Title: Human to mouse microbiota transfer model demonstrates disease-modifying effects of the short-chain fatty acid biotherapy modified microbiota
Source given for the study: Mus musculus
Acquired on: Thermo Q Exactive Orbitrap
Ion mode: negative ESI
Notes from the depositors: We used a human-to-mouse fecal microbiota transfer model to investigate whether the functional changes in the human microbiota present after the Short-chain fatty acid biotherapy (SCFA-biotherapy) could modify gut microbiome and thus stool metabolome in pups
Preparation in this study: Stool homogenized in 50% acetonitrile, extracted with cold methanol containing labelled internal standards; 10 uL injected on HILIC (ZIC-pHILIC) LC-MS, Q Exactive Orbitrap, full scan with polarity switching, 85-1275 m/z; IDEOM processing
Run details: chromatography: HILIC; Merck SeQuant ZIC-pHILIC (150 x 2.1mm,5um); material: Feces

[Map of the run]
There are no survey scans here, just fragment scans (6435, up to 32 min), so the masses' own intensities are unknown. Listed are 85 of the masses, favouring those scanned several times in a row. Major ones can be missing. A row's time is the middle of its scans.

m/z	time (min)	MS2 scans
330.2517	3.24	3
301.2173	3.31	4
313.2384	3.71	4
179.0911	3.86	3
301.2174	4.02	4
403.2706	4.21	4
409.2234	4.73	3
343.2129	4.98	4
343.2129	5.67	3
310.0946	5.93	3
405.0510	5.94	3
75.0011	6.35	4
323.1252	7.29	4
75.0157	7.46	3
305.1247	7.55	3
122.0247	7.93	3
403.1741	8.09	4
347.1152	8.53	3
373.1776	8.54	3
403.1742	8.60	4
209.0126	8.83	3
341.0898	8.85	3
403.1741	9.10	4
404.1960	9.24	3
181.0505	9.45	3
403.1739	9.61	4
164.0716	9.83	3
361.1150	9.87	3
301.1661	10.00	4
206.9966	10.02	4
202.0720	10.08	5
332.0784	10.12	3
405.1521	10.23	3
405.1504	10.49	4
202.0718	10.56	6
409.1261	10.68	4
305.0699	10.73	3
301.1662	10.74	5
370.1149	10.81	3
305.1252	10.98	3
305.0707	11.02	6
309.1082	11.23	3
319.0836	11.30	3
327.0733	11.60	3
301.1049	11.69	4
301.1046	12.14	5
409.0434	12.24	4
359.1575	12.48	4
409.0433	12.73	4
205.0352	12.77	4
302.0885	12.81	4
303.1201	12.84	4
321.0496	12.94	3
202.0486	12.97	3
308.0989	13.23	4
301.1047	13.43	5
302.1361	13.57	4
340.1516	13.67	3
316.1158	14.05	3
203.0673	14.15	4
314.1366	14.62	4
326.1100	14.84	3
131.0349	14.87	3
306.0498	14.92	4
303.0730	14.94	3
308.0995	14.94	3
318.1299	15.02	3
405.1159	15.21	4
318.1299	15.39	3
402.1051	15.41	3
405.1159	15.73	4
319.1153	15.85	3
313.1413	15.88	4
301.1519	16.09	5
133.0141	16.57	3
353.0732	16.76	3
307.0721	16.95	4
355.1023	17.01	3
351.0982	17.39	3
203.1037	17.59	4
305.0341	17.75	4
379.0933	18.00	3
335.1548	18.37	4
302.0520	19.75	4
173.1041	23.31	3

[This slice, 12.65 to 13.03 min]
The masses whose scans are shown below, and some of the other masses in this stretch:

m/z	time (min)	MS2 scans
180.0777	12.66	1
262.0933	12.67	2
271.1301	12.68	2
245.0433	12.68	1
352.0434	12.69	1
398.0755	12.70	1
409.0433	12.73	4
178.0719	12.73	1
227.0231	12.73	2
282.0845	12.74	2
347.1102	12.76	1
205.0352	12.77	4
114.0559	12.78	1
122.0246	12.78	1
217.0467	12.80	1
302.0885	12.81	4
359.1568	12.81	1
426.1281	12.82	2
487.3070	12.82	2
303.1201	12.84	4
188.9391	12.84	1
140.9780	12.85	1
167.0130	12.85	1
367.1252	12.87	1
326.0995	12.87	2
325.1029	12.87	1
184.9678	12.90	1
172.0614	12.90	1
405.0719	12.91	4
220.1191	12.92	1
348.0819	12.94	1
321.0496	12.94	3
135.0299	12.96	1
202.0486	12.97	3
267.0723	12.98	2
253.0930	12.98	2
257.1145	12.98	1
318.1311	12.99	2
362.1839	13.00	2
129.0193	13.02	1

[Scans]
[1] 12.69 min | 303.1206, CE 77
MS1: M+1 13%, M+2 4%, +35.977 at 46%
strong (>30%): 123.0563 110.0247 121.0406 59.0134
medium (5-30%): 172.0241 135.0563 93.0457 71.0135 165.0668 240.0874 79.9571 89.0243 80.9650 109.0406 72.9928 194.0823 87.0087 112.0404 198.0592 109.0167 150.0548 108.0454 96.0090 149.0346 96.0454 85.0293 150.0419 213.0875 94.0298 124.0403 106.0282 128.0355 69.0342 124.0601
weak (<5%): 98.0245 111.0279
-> Candidate ion formulas, none certain: C12H19N2O7- 0.24. Mass differences fit C6H12O6 to 123.0563. By mass alone: 128.0355 C5H6NO3-, 124.0403 C6H6NO2-, 123.0563 C6H7N2O-, 112.0404 C5H6NO2-, 110.0247 C5H4NO2-, 109.0406 C5H5N2O-, 108.0454 C6H6NO-, 96.0454 C5H6NO-, 96.0090 C4H2NO2-, 94.0298 C5H4NO-, 93.0457 C5H5N2-, 89.0243 C3H5O3-, 87.0087 C3H3O3-, 85.0293 C4H5O2-, 72.9928 C2HO3-, 71.0135 C3H3O2-, 69.0342 C4H5O-, 59.0134 C2H3O2-.

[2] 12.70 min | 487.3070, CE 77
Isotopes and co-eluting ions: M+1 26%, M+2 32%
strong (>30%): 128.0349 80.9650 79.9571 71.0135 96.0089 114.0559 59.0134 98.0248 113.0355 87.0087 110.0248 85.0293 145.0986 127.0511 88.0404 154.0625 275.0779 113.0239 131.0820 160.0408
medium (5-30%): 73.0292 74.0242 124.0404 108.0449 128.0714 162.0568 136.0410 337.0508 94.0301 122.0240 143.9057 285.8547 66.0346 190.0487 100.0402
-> By mass alone: 145.0986 C6H13N2O2-, 131.0820 C5H11N2O2-, 128.0714 C6H10NO2-, 128.0349 C5H6NO3-, 127.0511 C5H7N2O2-, 124.0404 C6H6NO2-, 114.0559 C5H8NO2-, 113.0355 C4H5N2O2-, 113.0239 C5H5O3-, 110.0248 C5H4NO2-, 100.0402 C4H6NO2-, 98.0248 C4H4NO2-, 96.0089 C4H2NO2-, 94.0301 C5H4NO-, 88.0404 C3H6NO2-, 87.0087 C3H3O3-, 85.0293 C4H5O2-, 74.0242 C2H4NO2-, 73.0292 C3H5O2-, 71.0135 C3H3O2-, 66.0346 C4H4N-, 59.0134 C2H3O2-.

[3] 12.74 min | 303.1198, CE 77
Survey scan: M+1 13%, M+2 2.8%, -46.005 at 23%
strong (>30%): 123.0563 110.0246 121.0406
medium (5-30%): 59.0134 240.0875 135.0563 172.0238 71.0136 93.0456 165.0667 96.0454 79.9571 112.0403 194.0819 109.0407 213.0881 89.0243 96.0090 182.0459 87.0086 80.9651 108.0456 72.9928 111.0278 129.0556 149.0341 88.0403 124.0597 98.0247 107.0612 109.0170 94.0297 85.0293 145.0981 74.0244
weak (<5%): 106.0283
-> Precursor ion composition C12H19N2O7-; no structure assigned.
Peak formulas, by exact mass: 240.0875 C11H14NO5- | 213.0881 C9H13N2O4- | 194.0819 C10H12NO3- | 182.0459 C8H8NO4- | 165.0667 C8H9N2O2- | 145.0981 C6H13N2O2- | 135.0563 C7H7N2O- | 129.0556 C6H9O3- | 123.0563 C6H7N2O- | 121.0406 C6H5N2O- | 112.0403 C5H6NO2- | 110.0246 C5H4NO2- | 109.0407 C5H5N2O- | 108.0456 C6H6NO- | 107.0612 C6H7N2- | 98.0247 C4H4NO2- | 96.0454 C5H6NO- | 96.0090 C4H2NO2- | 94.0297 C5H4NO- | 93.0456 C5H5N2- | 89.0243 C3H5O3- | 88.0403 C3H6NO2- | 87.0086 C3H3O3- | 85.0293 C4H5O2- | 74.0244 C2H4NO2- | 72.9928 C2HO3- | 71.0136 C3H3O2- | 59.0134 C2H3O2-

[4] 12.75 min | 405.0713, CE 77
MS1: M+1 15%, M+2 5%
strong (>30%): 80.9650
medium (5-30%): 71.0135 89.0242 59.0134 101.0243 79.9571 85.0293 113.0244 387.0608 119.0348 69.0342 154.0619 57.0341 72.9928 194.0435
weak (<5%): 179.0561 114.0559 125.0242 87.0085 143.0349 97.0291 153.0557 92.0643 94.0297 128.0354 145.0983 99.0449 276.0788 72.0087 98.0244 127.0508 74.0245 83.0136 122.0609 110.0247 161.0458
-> Ion formula probably C12H21O13S-. Another ion of the same compound would help confirm this. (p = 0.66).
Peak formulas, by exact mass: 387.0608 C12H19O12S- | 179.0561 C6H11O6- | 143.0349 C6H7O4- | 125.0242 C6H5O3- | 119.0348 C4H7O4- | 113.0244 C5H5O3- | 101.0243 C4H5O3- | 89.0242 C3H5O3- | 87.0085 C3H3O3- | 85.0293 C4H5O2- | 80.9650 HO3S- | 72.9928 C2HO3- | 71.0135 C3H3O2- | 69.0342 C4H5O- | 59.0134 C2H3O2- | 57.0341 C3H5O-

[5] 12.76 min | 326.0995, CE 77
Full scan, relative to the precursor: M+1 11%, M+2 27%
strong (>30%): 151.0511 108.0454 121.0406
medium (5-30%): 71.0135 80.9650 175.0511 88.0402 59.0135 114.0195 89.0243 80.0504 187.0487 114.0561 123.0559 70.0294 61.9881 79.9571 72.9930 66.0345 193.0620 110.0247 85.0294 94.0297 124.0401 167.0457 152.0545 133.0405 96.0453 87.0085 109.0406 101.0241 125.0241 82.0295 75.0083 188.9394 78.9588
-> Candidate ion formulas, none certain: C13H16N3O7- 0.82. If C13H16N3O7-: peaks explained: 193.0620 C9H9N2O3-, 175.0511 C9H7N2O2-, 167.0457 C7H7N2O3-, 151.0511 C7H7N2O2-, 133.0405 C7H5N2O-, 125.0241 C6H5O3-, 124.0401 C6H6NO2-, 123.0559 C6H7N2O-, 121.0406 C6H5N2O-, 114.0561 C5H8NO2-, 114.0195 C4H4NO3-, 110.0247 C5H4NO2-, 109.0406 C5H5N2O-, 108.0454 C6H6NO-, 101.0241 C4H5O3-, 96.0453 C5H6NO-, 94.0297 C5H4NO-, 89.0243 C3H5O3-, 88.0402 C3H6NO2-, 87.0085 C3H3O3-, 85.0294 C4H5O2-, 82.0295 C4H4NO-, 80.0504 C5H6N-, 75.0083 C2H3O3-, 72.9930 C2HO3-, 71.0135 C3H3O2-, 70.0294 C3H4NO-, 66.0345 C4H4N-, 59.0135 C2H3O2-.

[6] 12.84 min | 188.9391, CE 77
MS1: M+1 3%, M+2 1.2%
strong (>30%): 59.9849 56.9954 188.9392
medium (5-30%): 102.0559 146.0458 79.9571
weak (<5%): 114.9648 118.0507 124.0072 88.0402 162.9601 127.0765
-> No confident match or formula.

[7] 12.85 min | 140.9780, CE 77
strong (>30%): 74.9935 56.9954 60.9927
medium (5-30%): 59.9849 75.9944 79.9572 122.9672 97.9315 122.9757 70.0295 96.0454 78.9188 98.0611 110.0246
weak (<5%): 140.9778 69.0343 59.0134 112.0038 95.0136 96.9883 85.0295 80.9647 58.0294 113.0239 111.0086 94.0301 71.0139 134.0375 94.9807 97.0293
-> Mass differences fit H2O to 122.9672.

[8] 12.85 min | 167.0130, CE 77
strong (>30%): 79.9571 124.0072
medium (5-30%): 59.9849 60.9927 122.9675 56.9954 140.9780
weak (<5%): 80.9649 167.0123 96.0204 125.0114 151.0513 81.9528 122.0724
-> Ion C3H7N2O4S-, likely [M-H]- of C3H8N2O4S; structure open. (p = 0.82) The spectrum may be mixed.
Peak formulas, by exact mass: 167.0123 precursor | 124.0072 C2H6NO3S- | 80.9649 HO3S- | 60.9927 CHO3-
Ranked candidates for C3H8N2O4S [M-H]-: 2-(carbamoylamino)ethanesulfonic acid, NC(=O)NCCS(=O)(=O)O (46%) | something else (54%)

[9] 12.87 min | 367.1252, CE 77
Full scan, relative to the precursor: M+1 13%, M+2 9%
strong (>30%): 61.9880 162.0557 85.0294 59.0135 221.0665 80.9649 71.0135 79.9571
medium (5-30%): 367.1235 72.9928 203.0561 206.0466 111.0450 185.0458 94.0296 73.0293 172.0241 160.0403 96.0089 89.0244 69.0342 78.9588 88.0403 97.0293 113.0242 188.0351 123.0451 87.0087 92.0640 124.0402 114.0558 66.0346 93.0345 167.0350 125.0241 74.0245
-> Candidate ion formulas, none certain: C15H19N4O7- 0.27. Mass differences fit C6H10O4 to 221.0665. By mass alone: 125.0241 C6H5O3-, 124.0402 C6H6NO2-, 123.0451 C7H7O2-, 114.0558 C5H8NO2-, 113.0242 C5H5O3-, 111.0450 C6H7O2-, 97.0293 C5H5O2-, 96.0089 C4H2NO2-, 94.0296 C5H4NO-, 93.0345 C6H5O-, 89.0244 C3H5O3-, 88.0403 C3H6NO2-, 87.0087 C3H3O3-, 85.0294 C4H5O2-, 74.0245 C2H4NO2-, 73.0293 C3H5O2-, 72.9928 C2HO3-, 71.0135 C3H3O2-, 69.0342 C4H5O-, 66.0346 C4H4N-, 59.0135 C2H3O2-.

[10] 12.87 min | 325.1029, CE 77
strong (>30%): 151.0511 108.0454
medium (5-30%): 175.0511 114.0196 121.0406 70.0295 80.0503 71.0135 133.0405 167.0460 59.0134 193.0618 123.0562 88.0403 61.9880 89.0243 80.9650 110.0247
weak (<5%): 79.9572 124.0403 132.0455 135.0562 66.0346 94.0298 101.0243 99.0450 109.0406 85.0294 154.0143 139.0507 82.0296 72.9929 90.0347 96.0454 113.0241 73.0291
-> Candidate ion formulas, none certain: C14H17N2O7- 0.16. By mass alone: 123.0562 C6H7N2O-, 114.0196 C4H4NO3-, 110.0247 C5H4NO2-, 108.0454 C6H6NO-, 89.0243 C3H5O3-, 88.0403 C3H6NO2-, 80.0503 C5H6N-, 71.0135 C3H3O2-, 70.0295 C3H4NO-, 59.0134 C2H3O2-. The spectrum may be mixed.

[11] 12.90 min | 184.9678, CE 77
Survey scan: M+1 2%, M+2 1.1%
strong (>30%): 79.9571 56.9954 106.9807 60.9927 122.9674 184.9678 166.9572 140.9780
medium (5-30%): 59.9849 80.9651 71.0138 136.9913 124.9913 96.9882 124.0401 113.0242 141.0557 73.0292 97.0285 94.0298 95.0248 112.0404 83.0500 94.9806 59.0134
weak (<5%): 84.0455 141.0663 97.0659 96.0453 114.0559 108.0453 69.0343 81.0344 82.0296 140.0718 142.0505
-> Reads as inorganic or metal-containing ion. (p = 0.80)

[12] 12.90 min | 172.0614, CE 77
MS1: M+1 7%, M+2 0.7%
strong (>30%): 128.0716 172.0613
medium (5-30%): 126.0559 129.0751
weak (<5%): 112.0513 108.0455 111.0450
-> The ion is C7H10NO4-. (p = 1.00). Likely class: Carboxylic acids and derivatives.
Peak formulas, by exact mass: 172.0613 precursor | 128.0716 C6H10NO2- | 126.0559 C6H8NO2-

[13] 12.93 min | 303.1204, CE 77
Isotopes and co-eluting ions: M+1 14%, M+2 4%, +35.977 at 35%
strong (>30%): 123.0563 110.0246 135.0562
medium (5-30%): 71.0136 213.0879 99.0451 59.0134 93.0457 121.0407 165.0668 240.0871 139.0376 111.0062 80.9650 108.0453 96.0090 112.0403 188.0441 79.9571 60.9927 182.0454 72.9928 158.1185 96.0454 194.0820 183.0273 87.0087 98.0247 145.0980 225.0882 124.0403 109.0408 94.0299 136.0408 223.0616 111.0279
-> Ion formula probably C12H19N2O7-. Another ion of the same compound would help confirm this. (p = 0.71).
Peak formulas, by exact mass: 240.0871 C11H14NO5- | 225.0882 C10H13N2O4- | 223.0616 C11H11O5- | 213.0879 C9H13N2O4- | 194.0820 C10H12NO3- | 188.0441 C6H8N2O5-• | 182.0454 C8H8NO4- | 165.0668 C8H9N2O2- | 158.1185 C8H16NO2- | 145.0980 C6H13N2O2- | 136.0408 C7H6NO2- | 135.0562 C7H7N2O- | 124.0403 C6H6NO2- | 123.0563 C6H7N2O- | 121.0407 C6H5N2O- | 112.0403 C5H6NO2- | 110.0246 C5H4NO2- | 109.0408 C5H5N2O- | 108.0453 C6H6NO- | 99.0451 C5H7O2- | 98.0247 C4H4NO2- | 96.0454 C5H6NO- | 96.0090 C4H2NO2- | 94.0299 C5H4NO- | 93.0457 C5H5N2- | 87.0087 C3H3O3- | 72.9928 C2HO3- | 71.0136 C3H3O2- | 60.9927 CHO3- | 59.0134 C2H3O2-

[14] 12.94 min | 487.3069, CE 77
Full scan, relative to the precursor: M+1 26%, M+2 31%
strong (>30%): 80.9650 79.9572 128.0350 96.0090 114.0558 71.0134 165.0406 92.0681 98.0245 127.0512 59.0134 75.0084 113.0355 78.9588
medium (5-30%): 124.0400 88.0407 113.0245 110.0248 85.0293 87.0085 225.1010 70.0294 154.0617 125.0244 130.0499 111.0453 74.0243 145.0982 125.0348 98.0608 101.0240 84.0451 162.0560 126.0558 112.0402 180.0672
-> By mass alone: 154.0617 C6H8N3O2-, 145.0982 C6H13N2O2-, 128.0350 C5H6NO3-, 127.0512 C5H7N2O2-, 126.0558 C6H8NO2-, 125.0244 C6H5O3-, 124.0400 C6H6NO2-, 114.0558 C5H8NO2-, 113.0355 C4H5N2O2-, 113.0245 C5H5O3-, 112.0402 C5H6NO2-, 111.0453 C6H7O2-, 110.0248 C5H4NO2-, 101.0240 C4H5O3-, 98.0608 C5H8NO-, 98.0245 C4H4NO2-, 96.0090 C4H2NO2-, 88.0407 C3H6NO2-, 87.0085 C3H3O3-, 85.0293 C4H5O2-, 84.0451 C4H6NO-, 75.0084 C2H3O3-, 74.0243 C2H4NO2-, 71.0134 C3H3O2-, 70.0294 C3H4NO-, 59.0134 C2H3O2-.

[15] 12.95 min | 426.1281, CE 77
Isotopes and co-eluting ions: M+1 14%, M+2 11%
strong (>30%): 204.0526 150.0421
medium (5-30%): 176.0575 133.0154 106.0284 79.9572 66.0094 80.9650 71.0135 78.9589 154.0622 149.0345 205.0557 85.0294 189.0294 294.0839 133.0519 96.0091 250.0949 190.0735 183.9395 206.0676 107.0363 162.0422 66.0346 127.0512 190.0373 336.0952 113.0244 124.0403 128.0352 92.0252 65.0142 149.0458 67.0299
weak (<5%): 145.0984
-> Candidate ion formulas, none certain: C17H24N5O4S2- 0.10. By mass alone: 162.0422 C6H4N5O-, 154.0622 C6H8N3O2-, 133.0519 C6H5N4-, 128.0352 C5H6NO3-, 127.0512 C5H7N2O2-, 124.0403 C6H6NO2-, 113.0244 C5H5O3-, 107.0363 C4H3N4-, 96.0091 C4H2NO2-, 92.0252 C4H2N3-, 85.0294 C4H5O2-, 71.0135 C3H3O2-, 67.0299 C3H3N2-, 66.0346 C4H4N-.

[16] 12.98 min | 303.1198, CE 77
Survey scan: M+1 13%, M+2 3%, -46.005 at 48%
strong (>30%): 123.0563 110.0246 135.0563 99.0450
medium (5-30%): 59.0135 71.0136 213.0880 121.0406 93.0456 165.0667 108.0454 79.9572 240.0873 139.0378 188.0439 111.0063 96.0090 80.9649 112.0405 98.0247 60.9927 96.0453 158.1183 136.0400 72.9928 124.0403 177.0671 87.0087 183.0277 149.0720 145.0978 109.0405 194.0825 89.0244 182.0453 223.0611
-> Ion formula probably C12H19N2O7-. Another ion of the same compound would help confirm this. (p = 0.77).
Peak formulas, by exact mass: 240.0873 C11H14NO5- | 223.0611 C11H11O5- | 213.0880 C9H13N2O4- | 194.0825 C10H12NO3- | 188.0439 C6H8N2O5-• | 182.0453 C8H8NO4- | 177.0671 C9H9N2O2- | 165.0667 C8H9N2O2- | 158.1183 C8H16NO2- | 149.0720 C8H9N2O- | 145.0978 C6H13N2O2- | 136.0400 C7H6NO2- | 135.0563 C7H7N2O- | 124.0403 C6H6NO2- | 123.0563 C6H7N2O- | 121.0406 C6H5N2O- | 112.0405 C5H6NO2- | 110.0246 C5H4NO2- | 109.0405 C5H5N2O- | 108.0454 C6H6NO- | 99.0450 C5H7O2- | 98.0247 C4H4NO2- | 96.0453 C5H6NO- | 96.0090 C4H2NO2- | 93.0456 C5H5N2- | 89.0244 C3H5O3- | 87.0087 C3H3O3- | 72.9928 C2HO3- | 71.0136 C3H3O2- | 60.9927 CHO3- | 59.0135 C2H3O2-

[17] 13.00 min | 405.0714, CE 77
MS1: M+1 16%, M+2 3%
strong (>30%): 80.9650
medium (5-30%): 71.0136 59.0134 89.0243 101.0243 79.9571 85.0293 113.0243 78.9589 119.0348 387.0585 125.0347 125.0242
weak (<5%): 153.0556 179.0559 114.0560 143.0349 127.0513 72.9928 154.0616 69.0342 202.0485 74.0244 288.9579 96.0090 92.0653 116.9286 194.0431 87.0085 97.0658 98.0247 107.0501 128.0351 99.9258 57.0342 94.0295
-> Ion formula probably C12H21O13S-. Another ion of the same compound would help confirm this. (p = 0.57).
Peak formulas, by exact mass: 387.0585 C12H19O12S- | 179.0559 C6H11O6- | 153.0556 C8H9O3- | 143.0349 C6H7O4- | 125.0242 C6H5O3- | 119.0348 C4H7O4- | 113.0243 C5H5O3- | 101.0243 C4H5O3- | 89.0243 C3H5O3- | 85.0293 C4H5O2- | 80.9650 HO3S- | 71.0136 C3H3O2- | 59.0134 C2H3O2-

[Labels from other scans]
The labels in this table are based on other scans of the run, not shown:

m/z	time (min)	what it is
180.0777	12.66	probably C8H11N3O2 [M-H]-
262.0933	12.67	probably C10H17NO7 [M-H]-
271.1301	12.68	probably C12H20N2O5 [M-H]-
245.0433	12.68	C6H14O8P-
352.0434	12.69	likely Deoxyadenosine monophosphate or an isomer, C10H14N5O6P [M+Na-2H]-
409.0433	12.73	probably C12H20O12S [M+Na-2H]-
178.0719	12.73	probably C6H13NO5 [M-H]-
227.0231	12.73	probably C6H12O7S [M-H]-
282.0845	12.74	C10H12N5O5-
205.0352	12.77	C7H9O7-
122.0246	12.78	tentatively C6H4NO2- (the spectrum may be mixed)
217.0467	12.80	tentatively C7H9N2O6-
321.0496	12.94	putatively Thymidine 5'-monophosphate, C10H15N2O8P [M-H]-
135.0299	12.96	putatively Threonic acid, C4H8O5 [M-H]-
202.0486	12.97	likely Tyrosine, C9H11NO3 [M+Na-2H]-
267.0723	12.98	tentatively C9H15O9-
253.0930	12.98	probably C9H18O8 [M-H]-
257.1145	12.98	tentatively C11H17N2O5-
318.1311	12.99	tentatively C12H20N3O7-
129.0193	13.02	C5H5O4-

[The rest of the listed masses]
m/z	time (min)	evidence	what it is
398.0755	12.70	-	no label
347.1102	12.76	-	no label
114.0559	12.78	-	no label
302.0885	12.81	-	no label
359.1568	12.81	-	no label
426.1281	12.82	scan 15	no label
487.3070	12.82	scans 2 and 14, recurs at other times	no label (perhaps background, or a peak's tail)
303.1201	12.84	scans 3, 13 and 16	C12H19N2O7-
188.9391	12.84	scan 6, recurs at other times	no label (perhaps background, or a peak's tail)
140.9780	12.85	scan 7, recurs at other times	no label (perhaps background, or a peak's tail)
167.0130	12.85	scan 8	probably C3H8N2O4S [M-H]- (the spectrum may be mixed)
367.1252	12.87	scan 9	no label
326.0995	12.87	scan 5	no label
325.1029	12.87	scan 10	no label
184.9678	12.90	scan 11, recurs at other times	probably an inorganic or metal-containing ion (perhaps background, or a peak's tail)
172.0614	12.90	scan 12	C7H10NO4-
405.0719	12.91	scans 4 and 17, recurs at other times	tentatively C12H21O13S- (perhaps background, or a peak's tail)
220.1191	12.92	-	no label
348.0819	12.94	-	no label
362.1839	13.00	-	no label